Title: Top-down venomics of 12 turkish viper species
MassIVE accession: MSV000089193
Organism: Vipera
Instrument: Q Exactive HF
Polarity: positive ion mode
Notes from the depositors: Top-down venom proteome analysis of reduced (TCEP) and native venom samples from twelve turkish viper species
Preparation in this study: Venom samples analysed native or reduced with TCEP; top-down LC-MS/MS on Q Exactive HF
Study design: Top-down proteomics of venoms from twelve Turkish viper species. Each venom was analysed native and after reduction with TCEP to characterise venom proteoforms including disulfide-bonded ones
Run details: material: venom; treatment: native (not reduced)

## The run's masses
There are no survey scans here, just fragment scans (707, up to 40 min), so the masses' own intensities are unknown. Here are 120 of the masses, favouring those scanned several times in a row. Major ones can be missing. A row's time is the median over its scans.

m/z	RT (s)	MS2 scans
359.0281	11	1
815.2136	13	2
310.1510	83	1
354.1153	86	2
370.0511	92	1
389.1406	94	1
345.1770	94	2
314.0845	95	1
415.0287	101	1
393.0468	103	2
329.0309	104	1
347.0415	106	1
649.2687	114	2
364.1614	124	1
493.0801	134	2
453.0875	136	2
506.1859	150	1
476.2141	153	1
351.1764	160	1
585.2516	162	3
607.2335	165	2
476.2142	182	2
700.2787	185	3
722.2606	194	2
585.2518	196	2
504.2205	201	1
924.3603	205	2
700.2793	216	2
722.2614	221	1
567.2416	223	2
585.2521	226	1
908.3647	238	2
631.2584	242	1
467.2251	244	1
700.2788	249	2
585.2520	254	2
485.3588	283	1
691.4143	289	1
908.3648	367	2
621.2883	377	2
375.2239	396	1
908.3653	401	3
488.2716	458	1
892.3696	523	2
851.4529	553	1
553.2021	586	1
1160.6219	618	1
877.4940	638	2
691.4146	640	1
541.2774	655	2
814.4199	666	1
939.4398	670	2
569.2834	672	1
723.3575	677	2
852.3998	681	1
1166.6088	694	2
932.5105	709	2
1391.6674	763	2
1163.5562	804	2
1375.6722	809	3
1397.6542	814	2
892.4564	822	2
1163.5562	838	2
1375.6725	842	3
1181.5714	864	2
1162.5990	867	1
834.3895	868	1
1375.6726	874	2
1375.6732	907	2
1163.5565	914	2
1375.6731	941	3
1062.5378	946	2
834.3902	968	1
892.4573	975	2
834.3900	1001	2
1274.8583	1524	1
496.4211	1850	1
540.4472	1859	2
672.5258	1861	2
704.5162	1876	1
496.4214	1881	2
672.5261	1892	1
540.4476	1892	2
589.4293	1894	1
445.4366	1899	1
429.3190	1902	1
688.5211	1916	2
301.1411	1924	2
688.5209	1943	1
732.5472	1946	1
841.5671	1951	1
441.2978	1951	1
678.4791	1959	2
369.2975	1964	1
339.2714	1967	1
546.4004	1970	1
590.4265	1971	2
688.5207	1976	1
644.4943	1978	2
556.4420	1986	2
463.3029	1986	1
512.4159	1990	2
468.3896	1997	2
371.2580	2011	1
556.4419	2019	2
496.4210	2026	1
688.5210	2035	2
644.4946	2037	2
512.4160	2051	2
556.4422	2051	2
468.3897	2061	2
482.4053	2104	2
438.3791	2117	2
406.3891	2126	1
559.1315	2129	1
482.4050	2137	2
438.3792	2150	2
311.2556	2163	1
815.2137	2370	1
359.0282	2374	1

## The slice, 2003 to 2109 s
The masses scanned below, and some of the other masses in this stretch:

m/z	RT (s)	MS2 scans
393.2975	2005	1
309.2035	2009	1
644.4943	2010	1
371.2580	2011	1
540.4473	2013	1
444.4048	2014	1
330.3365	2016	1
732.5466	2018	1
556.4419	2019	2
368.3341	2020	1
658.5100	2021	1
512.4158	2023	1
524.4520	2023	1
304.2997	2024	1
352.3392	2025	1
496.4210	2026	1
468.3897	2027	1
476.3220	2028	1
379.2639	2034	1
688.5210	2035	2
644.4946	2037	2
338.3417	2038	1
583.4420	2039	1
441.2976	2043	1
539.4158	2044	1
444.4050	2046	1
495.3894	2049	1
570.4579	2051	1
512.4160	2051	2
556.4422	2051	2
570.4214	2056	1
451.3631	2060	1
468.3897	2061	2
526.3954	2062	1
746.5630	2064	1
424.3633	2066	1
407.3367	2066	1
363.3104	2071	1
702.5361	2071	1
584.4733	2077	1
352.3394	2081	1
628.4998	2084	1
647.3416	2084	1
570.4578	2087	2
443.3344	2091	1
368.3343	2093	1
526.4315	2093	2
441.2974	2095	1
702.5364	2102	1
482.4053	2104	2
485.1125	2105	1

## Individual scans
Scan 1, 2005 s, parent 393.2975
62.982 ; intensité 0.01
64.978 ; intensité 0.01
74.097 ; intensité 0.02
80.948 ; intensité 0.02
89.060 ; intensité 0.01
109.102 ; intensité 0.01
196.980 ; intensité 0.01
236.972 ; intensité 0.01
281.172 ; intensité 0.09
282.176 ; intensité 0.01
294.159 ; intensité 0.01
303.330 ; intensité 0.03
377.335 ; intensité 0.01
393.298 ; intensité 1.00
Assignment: Di(2-ethylhexyl) adipate, CCCCC(CC)COC(=O)CCCCC(=O)OCC(CC)CCCC or a close isomer (C22H42O4, [M+Na]+).

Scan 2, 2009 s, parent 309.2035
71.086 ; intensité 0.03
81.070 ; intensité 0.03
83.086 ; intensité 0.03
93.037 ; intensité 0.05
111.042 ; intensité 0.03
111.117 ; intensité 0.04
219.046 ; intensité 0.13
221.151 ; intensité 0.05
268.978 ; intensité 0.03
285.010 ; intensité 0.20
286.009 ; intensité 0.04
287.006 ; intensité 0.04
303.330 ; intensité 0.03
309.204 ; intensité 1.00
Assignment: Likely formula C16H30O4 ([M+Na]+, ion C16H30NaO4+).

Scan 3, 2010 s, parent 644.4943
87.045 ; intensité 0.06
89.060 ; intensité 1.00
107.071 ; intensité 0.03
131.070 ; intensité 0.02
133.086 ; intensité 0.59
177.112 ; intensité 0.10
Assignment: Likely formula C32H66O11 ([M+NH4]+, ion C32H70NO11+). Estimated probability 0.88.
Structure candidates for C32H66O11 [M+NH4]+, most likely first:
  0.37 CCCCCCCCCCCCOCCOCCOCCOCCOCCOCCOCCOCCOCCOCCO
  0.06 CC(C)CC(C)CC(CC(C)C)OCCOCCOCCOCCOCCOCCOCCOCCOCCOCCO
  0.04 CCCCCCCCCCC(C)OCCOCCOCCOCCOCCOCCOCCOCCOCCOCCO (in silico)
  0.53 something else
Annotated peaks:
  m/z 177.112 C8H17O4+
  m/z 133.086 C6H13O3+
  m/z 89.060 C4H9O2+
  m/z 87.045 C4H7O2+

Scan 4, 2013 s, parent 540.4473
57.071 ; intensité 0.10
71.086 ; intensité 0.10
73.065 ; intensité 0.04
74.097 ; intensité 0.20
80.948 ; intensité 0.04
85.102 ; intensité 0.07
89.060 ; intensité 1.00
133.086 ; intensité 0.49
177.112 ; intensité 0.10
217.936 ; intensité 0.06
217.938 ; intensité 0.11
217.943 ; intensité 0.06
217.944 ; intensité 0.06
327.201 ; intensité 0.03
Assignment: Tentatively CCCCCCCCCCCCCCOCCOCCOCCOCCOCCOCCOCCO or a related isomer (C28H58O8, [M+NH4]+). Estimated probability 0.52.
Structure candidates for C28H58O8 [M+NH4]+, most likely first:
  0.43 CCCCCCCCCCCCCCOCCOCCOCCOCCOCCOCCOCCO
  0.57 something else
Annotated peaks:
  m/z 85.102 C6H13+
  m/z 71.086 C5H11+
  m/z 57.071 C4H9+

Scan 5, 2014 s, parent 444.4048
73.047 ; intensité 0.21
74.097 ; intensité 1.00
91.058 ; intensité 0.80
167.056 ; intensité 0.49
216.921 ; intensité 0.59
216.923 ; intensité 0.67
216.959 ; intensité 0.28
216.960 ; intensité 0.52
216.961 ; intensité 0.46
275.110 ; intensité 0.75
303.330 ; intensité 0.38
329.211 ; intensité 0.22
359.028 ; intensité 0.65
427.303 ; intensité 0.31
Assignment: By mass alone: 74.097 C4H12N+. No confident formula. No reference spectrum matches.

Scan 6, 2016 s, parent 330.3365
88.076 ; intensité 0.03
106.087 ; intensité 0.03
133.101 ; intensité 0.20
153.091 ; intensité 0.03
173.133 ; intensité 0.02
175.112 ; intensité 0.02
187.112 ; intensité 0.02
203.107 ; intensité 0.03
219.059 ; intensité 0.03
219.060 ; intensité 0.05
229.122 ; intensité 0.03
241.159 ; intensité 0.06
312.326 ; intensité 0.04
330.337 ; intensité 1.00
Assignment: Likely formula C20H40O2 ([M+NH4]+, ion C20H44NO2+).

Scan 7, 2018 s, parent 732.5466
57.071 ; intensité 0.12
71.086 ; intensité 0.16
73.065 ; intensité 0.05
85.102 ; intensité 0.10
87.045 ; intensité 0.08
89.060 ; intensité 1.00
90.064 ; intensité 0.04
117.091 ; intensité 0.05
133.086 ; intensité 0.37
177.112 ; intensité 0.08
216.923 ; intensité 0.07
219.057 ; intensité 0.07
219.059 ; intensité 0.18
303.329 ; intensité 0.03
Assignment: Likely formula C36H74O13 ([M+NH4]+, ion C36H78NO13+). Estimated probability 0.89.
Structure candidates for C36H74O13 [M+NH4]+, most likely first:
  0.43 CCCCCCCCCCCCOCCOCCOCCOCCOCCOCCOCCOCCOCCOCCOCCOCCO
  0.04 CCCCCCCOCCOCCOCCOCCOCCOCCOCCOCCOCCOCCOCCOCCOCCCCC
  0.04 CCCCCCCCOCCOCCOCCOCCOCCOCCOCCOCCOCCOCCOCCOCCOCCCC
  0.03 CCCCCCOCCOCCOCCOCCOCCOCCOCCOCCOCCOCCOCCOCCOCCCCCC
  0.46 something else
Annotated peaks:
  m/z 177.112 C8H17O4+
  m/z 133.086 C6H13O3+
  m/z 117.091 C6H13O2+
  m/z 89.060 C4H9O2+
  m/z 87.045 C4H7O2+
  m/z 85.102 C6H13+
  m/z 73.065 C4H9O+
  m/z 71.086 C5H11+
  m/z 57.071 C4H9+

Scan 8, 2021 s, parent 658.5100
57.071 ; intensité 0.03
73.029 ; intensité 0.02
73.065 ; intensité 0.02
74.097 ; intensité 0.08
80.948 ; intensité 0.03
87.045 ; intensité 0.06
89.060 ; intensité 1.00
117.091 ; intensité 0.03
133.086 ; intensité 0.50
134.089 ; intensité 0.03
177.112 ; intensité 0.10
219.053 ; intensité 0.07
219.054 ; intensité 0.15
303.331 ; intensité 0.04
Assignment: Likely formula C33H68O11 ([M+NH4]+, ion C33H72NO11+). Estimated probability 0.74. Likely class: Organooxygen compounds.
Structure candidates for C33H68O11 [M+NH4]+, most likely first:
  0.22 C13-Alcohol-10-ethoxylate, CCCCCCCCCCCCCOCCOCCOCCOCCOCCOCCOCCOCCOCCOCCO
  0.20 CCCCCCCCCCCC(C)OCCOCCOCCOCCOCCOCCOCCOCCOCCOCCO
  0.05 CC(C)CCCCCCCCCCOCCOCCOCCOCCOCCOCCOCCOCCOCCOCCO
  0.53 something else
Annotated peaks:
  m/z 177.112 C8H17O4+
  m/z 133.086 C6H13O3+
  m/z 89.060 C4H9O2+
  m/z 87.045 C4H7O2+

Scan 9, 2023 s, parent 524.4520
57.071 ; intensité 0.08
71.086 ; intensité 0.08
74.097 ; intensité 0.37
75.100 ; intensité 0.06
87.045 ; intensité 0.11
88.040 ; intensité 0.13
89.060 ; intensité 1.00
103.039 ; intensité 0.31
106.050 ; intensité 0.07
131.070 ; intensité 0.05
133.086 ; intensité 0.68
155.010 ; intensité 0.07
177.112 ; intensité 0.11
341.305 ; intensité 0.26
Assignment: Ion formula probably C28H62NO7+. Estimated probability 0.84.
Annotated peaks:
  m/z 131.070 C6H11O3+
  m/z 103.039 C4H7O3+
  m/z 87.045 C4H7O2+
  m/z 71.086 C5H11+
  m/z 57.071 C4H9+

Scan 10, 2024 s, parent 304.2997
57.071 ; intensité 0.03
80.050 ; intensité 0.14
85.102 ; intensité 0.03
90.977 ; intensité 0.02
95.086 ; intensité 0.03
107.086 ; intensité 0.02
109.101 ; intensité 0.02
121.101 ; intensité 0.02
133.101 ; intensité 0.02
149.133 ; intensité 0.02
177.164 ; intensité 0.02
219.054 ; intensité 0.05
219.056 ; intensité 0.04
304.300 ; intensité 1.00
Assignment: Tentatively Cetylpyridinium, CCCCCCCCCCCCCCCC[n+]1ccccc1 or a related isomer (C21H38N, [M]+). Estimated probability 0.58.
Annotated peaks:
  m/z 304.300 C21H38N+ precursor
  m/z 177.164 C13H21+
  m/z 149.133 C11H17+
  m/z 133.101 C10H13+
  m/z 121.101 C9H13+
  m/z 109.101 C8H13+
  m/z 107.086 C8H11+
  m/z 95.086 C7H11+
  m/z 85.102 C6H13+
  m/z 80.050 C5H6N+
  m/z 57.071 C4H9+

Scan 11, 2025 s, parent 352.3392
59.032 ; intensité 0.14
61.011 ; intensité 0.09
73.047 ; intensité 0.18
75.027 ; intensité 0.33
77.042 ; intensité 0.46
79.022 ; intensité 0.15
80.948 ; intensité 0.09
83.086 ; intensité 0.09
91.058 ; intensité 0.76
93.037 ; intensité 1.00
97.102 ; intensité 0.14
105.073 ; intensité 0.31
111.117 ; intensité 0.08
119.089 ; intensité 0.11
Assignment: By mass alone: 111.117 C8H15+, 97.102 C7H13+, 83.086 C6H11+. No confident formula. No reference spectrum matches.

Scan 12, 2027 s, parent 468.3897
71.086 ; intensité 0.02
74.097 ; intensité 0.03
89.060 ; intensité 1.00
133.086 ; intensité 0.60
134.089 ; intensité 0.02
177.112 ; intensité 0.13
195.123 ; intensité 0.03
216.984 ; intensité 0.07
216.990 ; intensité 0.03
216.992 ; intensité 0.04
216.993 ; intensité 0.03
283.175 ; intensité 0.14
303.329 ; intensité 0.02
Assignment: Likely formula C24H50O7 ([M+NH4]+, ion C24H54NO7+). Estimated probability 0.87.
Structure candidates for C24H50O7 [M+NH4]+, most likely first:
  0.15 Hexaethylene glycol monododecyl ether, CCCCCCCCCCCCOCCOCCOCCOCCOCCOCCO
  0.05 CCCCCCCCCCC(C)OCCOCCOCCOCCOCCOCCO (in silico)
  0.04 CCCCCCCC(CCCC)OCCOCCOCCOCCOCCOCCO
  0.76 something else
Annotated peaks:
  m/z 283.175 C12H27O7+

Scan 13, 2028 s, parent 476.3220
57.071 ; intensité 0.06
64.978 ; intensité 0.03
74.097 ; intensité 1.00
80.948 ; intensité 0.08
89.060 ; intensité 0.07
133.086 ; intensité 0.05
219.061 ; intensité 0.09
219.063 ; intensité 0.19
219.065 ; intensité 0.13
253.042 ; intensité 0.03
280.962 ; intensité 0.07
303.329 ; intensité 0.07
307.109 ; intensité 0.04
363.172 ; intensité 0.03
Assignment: Ion formula probably C24H46NO8+. This spectrum alone may not be enough to confirm it. Estimated probability 0.55.
Annotated peaks:
  m/z 133.086 C6H13O3+
  m/z 89.060 C4H9O2+
  m/z 57.071 C4H9+

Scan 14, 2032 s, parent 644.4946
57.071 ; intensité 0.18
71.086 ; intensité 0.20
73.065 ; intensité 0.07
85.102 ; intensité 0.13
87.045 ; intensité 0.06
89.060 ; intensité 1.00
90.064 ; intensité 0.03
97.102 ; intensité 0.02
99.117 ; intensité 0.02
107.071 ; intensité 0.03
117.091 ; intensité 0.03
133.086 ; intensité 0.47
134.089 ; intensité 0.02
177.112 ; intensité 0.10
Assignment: Tentatively CCCCCCCCCCCCOCCOCCOCCOCCOCCOCCOCCOCCOCCOCCO or a related isomer (C32H66O11, [M+NH4]+). Estimated probability 0.52.
Structure candidates for C32H66O11 [M+NH4]+, most likely first:
  0.33 CCCCCCCCCCCCOCCOCCOCCOCCOCCOCCOCCOCCOCCOCCO
  0.67 something else
Annotated peaks:
  m/z 177.112 C8H17O4+
  m/z 133.086 C6H13O3+
  m/z 89.060 C4H9O2+
  m/z 87.045 C4H7O2+
  m/z 85.102 C6H13+
  m/z 73.065 C4H9O+
  m/z 71.086 C5H11+
  m/z 57.071 C4H9+

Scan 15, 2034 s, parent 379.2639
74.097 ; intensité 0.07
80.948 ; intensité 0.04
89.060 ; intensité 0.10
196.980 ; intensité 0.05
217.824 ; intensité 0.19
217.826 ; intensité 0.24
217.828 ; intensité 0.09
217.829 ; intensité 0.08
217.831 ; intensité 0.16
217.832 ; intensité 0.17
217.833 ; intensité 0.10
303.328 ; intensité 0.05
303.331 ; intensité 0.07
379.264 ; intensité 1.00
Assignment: By mass alone: 89.060 C4H9O2+, 74.097 C4H12N+. Possible markers: 89.060 (polyethylene glycol unit). No confident formula. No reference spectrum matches.

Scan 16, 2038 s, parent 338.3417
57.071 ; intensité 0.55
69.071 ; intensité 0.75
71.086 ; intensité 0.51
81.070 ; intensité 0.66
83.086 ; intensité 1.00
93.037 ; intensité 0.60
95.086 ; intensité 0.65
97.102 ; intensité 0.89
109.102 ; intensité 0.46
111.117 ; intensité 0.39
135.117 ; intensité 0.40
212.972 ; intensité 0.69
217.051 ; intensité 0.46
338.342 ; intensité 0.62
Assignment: A weak lead: FA 22:1 amide, C22H43NO, [M+H]+. Estimated probability 0.55.
Annotated peaks:
  m/z 338.342 C22H44NO+ precursor
  m/z 135.117 C10H15+
  m/z 111.117 C8H15+
  m/z 109.102 C8H13+
  m/z 97.102 C7H13+
  m/z 95.086 C7H11+
  m/z 83.086 C6H11+
  m/z 81.070 C6H9+
  m/z 71.086 C5H11+
  m/z 69.071 C5H9+
  m/z 57.071 C4H9+

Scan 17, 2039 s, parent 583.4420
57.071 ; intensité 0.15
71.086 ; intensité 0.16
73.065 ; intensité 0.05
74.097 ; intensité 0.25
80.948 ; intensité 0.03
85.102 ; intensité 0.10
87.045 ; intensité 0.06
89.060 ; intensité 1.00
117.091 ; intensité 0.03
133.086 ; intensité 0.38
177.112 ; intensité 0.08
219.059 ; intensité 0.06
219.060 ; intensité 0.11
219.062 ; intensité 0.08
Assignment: Tentatively Polidocanol, CCCCCCCCCCCCOCCOCCOCCOCCOCCOCCOCCOCCOCCO or a related isomer (C30H62O10, [M+H]+). Estimated probability 0.59.
Structure candidates for C30H62O10 [M+H]+, most likely first:
  0.43 Polidocanol, CCCCCCCCCCCCOCCOCCOCCOCCOCCOCCOCCOCCOCCO
  0.57 something else
Annotated peaks:
  m/z 177.112 C8H17O4+
  m/z 133.086 C6H13O3+
  m/z 89.060 C4H9O2+
  m/z 87.045 C4H7O2+
  m/z 85.102 C6H13+
  m/z 73.065 C4H9O+
  m/z 71.086 C5H11+
  m/z 57.071 C4H9+

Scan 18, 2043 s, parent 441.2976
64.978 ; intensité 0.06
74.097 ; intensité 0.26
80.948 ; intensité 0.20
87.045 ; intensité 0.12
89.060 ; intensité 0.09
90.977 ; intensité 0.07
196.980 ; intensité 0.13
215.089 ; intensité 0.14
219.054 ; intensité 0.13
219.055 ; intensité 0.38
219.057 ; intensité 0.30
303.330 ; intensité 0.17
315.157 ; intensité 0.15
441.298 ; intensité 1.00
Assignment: By mass alone: 89.060 C4H9O2+, 87.045 C4H7O2+, 74.097 C4H12N+. Possible markers: 89.060 (polyethylene glycol unit). No confident formula. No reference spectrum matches.

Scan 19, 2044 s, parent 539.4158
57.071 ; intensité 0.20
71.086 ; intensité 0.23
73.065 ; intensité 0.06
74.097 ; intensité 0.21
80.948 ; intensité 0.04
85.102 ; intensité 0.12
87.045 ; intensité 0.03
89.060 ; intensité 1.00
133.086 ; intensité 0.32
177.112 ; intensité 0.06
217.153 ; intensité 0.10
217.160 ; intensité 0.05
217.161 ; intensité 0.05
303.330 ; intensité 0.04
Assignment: Likely Octaethylene glycol monododecyl ether, CCCCCCCCCCCCOCCOCCOCCOCCOCCOCCOCCOCCO or a close isomer (C28H58O9, [M+H]+). Estimated probability 0.70.
Annotated peaks:
  m/z 217.160 C15H21O+
  m/z 177.112 C8H17O4+
  m/z 133.086 C6H13O3+
  m/z 89.060 C4H9O2+
  m/z 85.102 C6H13+
  m/z 73.065 C4H9O+
  m/z 71.086 C5H11+
  m/z 57.071 C4H9+

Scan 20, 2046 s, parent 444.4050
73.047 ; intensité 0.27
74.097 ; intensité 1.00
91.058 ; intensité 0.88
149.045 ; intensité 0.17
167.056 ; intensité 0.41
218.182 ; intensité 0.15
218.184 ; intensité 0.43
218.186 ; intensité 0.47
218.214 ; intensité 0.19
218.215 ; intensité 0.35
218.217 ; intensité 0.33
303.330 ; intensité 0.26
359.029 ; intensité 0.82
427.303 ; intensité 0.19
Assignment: By mass alone: 149.045 C5H9O5+, 74.097 C4H12N+. No confident formula. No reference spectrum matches.

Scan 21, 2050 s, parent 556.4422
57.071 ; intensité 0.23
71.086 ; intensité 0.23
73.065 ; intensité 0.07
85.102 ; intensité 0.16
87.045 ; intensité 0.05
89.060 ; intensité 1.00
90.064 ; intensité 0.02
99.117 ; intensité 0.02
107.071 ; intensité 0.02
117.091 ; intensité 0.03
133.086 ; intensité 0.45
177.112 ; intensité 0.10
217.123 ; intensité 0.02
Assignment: Likely Octaethylene glycol monododecyl ether, CCCCCCCCCCCCOCCOCCOCCOCCOCCOCCOCCOCCO or a close isomer (C28H58O9, [M+NH4]+). Estimated probability 0.74.
Annotated peaks:
  m/z 177.112 C8H17O4+
  m/z 133.086 C6H13O3+
  m/z 89.060 C4H9O2+
  m/z 87.045 C4H7O2+
  m/z 85.102 C6H13+
  m/z 73.065 C4H9O+
  m/z 71.086 C5H11+
  m/z 57.071 C4H9+

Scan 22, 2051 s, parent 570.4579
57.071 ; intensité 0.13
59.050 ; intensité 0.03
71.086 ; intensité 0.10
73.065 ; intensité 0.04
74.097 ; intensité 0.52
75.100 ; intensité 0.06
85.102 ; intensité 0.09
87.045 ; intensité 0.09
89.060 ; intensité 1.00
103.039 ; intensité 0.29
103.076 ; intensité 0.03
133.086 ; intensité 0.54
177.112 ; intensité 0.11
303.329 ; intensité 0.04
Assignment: Ion formula probably C29H64NO9+. Estimated probability 0.83.
Annotated peaks:
  m/z 177.112 C8H17O4+
  m/z 133.086 C6H13O3+
  m/z 103.039 C4H7O3+
  m/z 89.060 C4H9O2+
  m/z 87.045 C4H7O2+
  m/z 85.102 C6H13+
  m/z 71.086 C5H11+
  m/z 57.071 C4H9+

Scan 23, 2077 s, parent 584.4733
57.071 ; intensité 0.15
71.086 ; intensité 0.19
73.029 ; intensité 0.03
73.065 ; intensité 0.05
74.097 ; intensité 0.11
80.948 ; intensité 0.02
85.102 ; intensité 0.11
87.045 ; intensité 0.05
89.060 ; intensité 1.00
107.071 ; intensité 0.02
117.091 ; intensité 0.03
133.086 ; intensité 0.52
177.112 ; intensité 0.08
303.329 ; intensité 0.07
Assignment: Likely formula C30H62O9 ([M+NH4]+, ion C30H66NO9+). Estimated probability 0.99.
Structure candidates for C30H62O9 [M+NH4]+, most likely first:
  0.53 CCCCCCCCCCCCCCOCCOCCOCCOCCOCCOCCOCCOCCO
  0.47 something else
Annotated peaks:
  m/z 177.112 C8H17O4+
  m/z 133.086 C6H13O3+
  m/z 89.060 C4H9O2+
  m/z 87.045 C4H7O2+
  m/z 85.102 C6H13+
  m/z 73.065 C4H9O+
  m/z 71.086 C5H11+
  m/z 57.071 C4H9+

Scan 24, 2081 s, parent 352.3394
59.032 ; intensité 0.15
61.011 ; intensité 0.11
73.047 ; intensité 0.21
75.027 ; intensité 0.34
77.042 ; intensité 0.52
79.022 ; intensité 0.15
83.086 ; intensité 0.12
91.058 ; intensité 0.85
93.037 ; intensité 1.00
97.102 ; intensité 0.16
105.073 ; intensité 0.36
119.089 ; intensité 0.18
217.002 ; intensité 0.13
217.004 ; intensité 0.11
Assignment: By mass alone: 97.102 C7H13+, 83.086 C6H11+. No confident formula. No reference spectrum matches.

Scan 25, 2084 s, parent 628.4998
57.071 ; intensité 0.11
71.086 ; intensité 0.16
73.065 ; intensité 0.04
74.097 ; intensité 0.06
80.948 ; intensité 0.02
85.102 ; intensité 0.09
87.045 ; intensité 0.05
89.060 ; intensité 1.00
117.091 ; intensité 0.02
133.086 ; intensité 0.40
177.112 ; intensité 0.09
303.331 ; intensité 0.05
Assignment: Likely formula C32H66O10 ([M+NH4]+, ion C32H70NO10+). Estimated probability 0.96.
Structure candidates for C32H66O10 [M+NH4]+, most likely first:
  0.50 CCCCCCCCCCCCCCOCCOCCOCCOCCOCCOCCOCCOCCOCCO
  0.50 something else
Annotated peaks:
  m/z 177.112 C8H17O4+
  m/z 133.086 C6H13O3+
  m/z 89.060 C4H9O2+
  m/z 87.045 C4H7O2+
  m/z 85.102 C6H13+
  m/z 73.065 C4H9O+
  m/z 71.086 C5H11+
  m/z 57.071 C4H9+

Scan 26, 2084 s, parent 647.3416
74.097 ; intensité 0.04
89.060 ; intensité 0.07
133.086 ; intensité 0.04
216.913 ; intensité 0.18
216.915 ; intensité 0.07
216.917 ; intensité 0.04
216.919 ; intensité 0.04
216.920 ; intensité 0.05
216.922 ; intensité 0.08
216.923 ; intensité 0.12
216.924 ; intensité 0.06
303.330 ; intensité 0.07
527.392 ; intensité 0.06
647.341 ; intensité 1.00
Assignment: By mass alone: 133.086 C6H13O3+, 89.060 C4H9O2+, 74.097 C4H12N+. Possible markers: 133.086 (polyethylene glycol unit), 89.060 (polyethylene glycol unit). No confident formula. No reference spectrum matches.

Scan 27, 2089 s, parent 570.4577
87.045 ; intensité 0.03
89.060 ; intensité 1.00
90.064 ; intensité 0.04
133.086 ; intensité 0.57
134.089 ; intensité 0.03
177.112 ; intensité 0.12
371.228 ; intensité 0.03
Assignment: Likely formula C29H60O9 ([M+NH4]+, ion C29H64NO9+). Estimated probability 0.96.
Structure candidates for C29H60O9 [M+NH4]+, most likely first:
  0.26 CCCCCCCCCCCC(C)OCCOCCOCCOCCOCCOCCOCCOCCO
  0.14 CCCCCCCCCCCCCOCCOCCOCCOCCOCCOCCOCCOCCO
  0.04 CCCCCCCCCCC(CC)OCCOCCOCCOCCOCCOCCOCCOCCO (in silico)
  0.03 CCCCCCC(CCCCCC)OCCOCCOCCOCCOCCOCCOCCOCCO (in silico)
  0.53 something else
Annotated peaks:
  m/z 177.112 C8H17O4+
  m/z 133.086 C6H13O3+
  m/z 89.060 C4H9O2+

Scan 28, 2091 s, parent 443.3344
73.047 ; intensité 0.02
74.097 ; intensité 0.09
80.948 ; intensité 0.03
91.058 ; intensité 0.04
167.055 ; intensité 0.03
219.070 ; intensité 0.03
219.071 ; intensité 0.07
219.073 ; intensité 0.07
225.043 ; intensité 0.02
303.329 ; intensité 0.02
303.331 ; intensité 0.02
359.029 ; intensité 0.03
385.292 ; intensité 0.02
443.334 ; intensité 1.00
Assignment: By mass alone: 74.097 C4H12N+. No confident formula. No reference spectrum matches.

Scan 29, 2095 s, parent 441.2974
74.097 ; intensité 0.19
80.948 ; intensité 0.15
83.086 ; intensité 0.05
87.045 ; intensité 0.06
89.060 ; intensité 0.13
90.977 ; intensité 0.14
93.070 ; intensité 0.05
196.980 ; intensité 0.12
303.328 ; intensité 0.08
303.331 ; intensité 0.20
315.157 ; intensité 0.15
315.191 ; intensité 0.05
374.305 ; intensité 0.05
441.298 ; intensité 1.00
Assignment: By mass alone: 93.070 C7H9+, 89.060 C4H9O2+, 87.045 C4H7O2+, 83.086 C6H11+, 74.097 C4H12N+. Possible markers: 89.060 (polyethylene glycol unit). No confident formula. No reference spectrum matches.

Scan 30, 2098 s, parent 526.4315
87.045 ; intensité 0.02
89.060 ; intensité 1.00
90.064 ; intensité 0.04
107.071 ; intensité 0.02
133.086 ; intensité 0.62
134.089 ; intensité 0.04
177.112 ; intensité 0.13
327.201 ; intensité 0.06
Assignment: Likely formula C27H56O8 ([M+NH4]+, ion C27H60NO8+). Estimated probability 0.98.
Structure candidates for C27H56O8 [M+NH4]+, most likely first:
  0.19 CCCCCCCCCCCCCOCCOCCOCCOCCOCCOCCOCCO
  0.10 CCCCCCCCCCCC(C)OCCOCCOCCOCCOCCOCCOCCO (in silico)
  0.71 something else

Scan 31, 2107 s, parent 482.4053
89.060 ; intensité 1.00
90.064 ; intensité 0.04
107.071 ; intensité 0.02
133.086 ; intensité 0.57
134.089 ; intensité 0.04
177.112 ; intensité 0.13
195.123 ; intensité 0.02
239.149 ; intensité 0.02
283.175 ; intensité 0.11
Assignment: Likely formula C25H52O7 ([M+NH4]+, ion C25H56NO7+). Estimated probability 0.92. Likely class: Organooxygen compounds.
Structure candidates for C25H52O7 [M+NH4]+, most likely first:
  0.28 CCCCCCCCCCCCCOCCOCCOCCOCCOCCOCCO
  0.06 CCCCCCCCCCCC(C)OCCOCCOCCOCCOCCOCCO (in silico)
  0.66 something else
Annotated peaks:
  m/z 283.175 C12H27O7+

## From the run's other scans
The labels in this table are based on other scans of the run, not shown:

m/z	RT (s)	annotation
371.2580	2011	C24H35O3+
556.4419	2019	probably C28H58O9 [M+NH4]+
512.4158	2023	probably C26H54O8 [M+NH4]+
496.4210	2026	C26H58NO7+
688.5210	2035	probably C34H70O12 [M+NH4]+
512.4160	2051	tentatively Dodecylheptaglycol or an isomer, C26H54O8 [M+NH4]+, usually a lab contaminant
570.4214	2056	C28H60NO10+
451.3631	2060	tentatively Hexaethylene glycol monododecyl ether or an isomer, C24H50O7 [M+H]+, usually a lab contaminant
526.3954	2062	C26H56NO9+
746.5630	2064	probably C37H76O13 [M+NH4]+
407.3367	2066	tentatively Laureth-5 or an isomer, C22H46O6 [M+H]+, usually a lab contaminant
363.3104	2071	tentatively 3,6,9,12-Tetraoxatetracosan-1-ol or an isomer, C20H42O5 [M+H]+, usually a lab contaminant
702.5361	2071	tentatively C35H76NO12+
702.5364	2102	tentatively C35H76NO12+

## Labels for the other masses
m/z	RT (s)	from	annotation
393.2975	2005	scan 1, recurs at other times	likely Di(2-ethylhexyl) adipate or an isomer, C22H42O4 [M+Na]+, usually a lab contaminant (perhaps background, or a peak's tail)
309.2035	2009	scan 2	probably C16H30O4 [M+Na]+
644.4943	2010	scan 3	probably C32H66O11 [M+NH4]+
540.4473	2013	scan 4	tentatively CCCCCCCCCCCCCCOCCOCCOCCOCCOCCOCCOCCO or an isomer, C28H58O8 [M+NH4]+, usually a lab contaminant
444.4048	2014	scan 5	unassigned
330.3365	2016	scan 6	probably C20H40O2 [M+NH4]+
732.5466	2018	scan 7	probably C36H74O13 [M+NH4]+
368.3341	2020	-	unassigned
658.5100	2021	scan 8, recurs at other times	probably C33H68O11 [M+NH4]+ (perhaps background, or a peak's tail)
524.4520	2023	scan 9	tentatively C28H62NO7+
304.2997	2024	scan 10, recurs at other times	tentatively Cetylpyridinium or an isomer, C21H38N [M]+, usually a lab contaminant (perhaps background, or a peak's tail)
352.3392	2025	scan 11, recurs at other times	unassigned (perhaps background, or a peak's tail)
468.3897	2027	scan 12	probably C24H50O7 [M+NH4]+
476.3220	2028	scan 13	tentatively C24H46NO8+
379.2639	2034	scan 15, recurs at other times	unassigned (perhaps background, or a peak's tail)
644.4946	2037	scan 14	tentatively CCCCCCCCCCCCOCCOCCOCCOCCOCCOCCOCCOCCOCCOCCO or an isomer, C32H66O11 [M+NH4]+, usually a lab contaminant
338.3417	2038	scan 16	tentatively FA 22:1 amide, C22H43NO [M+H]+, usually a lab contaminant
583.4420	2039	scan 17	tentatively Polidocanol or an isomer, C30H62O10 [M+H]+, usually a lab contaminant
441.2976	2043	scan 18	unassigned
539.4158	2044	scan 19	likely Octaethylene glycol monododecyl ether or an isomer, C28H58O9 [M+H]+, usually a lab contaminant
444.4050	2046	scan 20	unassigned
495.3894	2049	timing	probably [M+H]+ of the molecule that gives 512.4160 (tentatively Dodecylheptaglycol or an isomer), usually a lab contaminant
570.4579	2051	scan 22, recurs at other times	tentatively C29H64NO9+ (perhaps background, or a peak's tail)
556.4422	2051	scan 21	likely Octaethylene glycol monododecyl ether or an isomer, C28H58O9 [M+NH4]+, usually a lab contaminant
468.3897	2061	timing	probably [M+NH4]+ of the molecule that gives 451.3631 (tentatively Hexaethylene glycol monododecyl ether or an isomer), usually a lab contaminant
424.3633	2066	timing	probably [M+NH4]+ of the molecule that gives 407.3367 (tentatively Laureth-5 or an isomer), usually a lab contaminant
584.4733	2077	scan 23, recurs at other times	probably C30H62O9 [M+NH4]+ (perhaps background, or a peak's tail)
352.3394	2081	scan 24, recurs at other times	unassigned (perhaps background, or a peak's tail)
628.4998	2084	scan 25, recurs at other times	probably C32H66O10 [M+NH4]+ (perhaps background, or a peak's tail)
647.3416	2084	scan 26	unassigned
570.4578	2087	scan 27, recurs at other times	probably C29H60O9 [M+NH4]+ (perhaps background, or a peak's tail)
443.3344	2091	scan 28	unassigned
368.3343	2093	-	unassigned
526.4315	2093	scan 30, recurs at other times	probably C27H56O8 [M+NH4]+ (perhaps background, or a peak's tail)
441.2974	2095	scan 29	unassigned
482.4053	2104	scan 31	probably C25H52O7 [M+NH4]+
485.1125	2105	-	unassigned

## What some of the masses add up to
- At 2051 s, 2 masses probably come from one molecule, tentatively Dodecylheptaglycol or an isomer (C26H54O8), usually a lab contaminant: 512.4160 [M+NH4]+ and 495.3894 [M+H]+.
- At 2060 s, 2 masses probably come from one molecule, tentatively Hexaethylene glycol monododecyl ether or an isomer (C24H50O7), usually a lab contaminant: 451.3631 [M+H]+ and 468.3897 [M+NH4]+.
- At 2066 s, 2 masses probably come from one molecule, tentatively Laureth-5 or an isomer (C22H46O6), usually a lab contaminant: 407.3367 [M+H]+ and 424.3633 [M+NH4]+.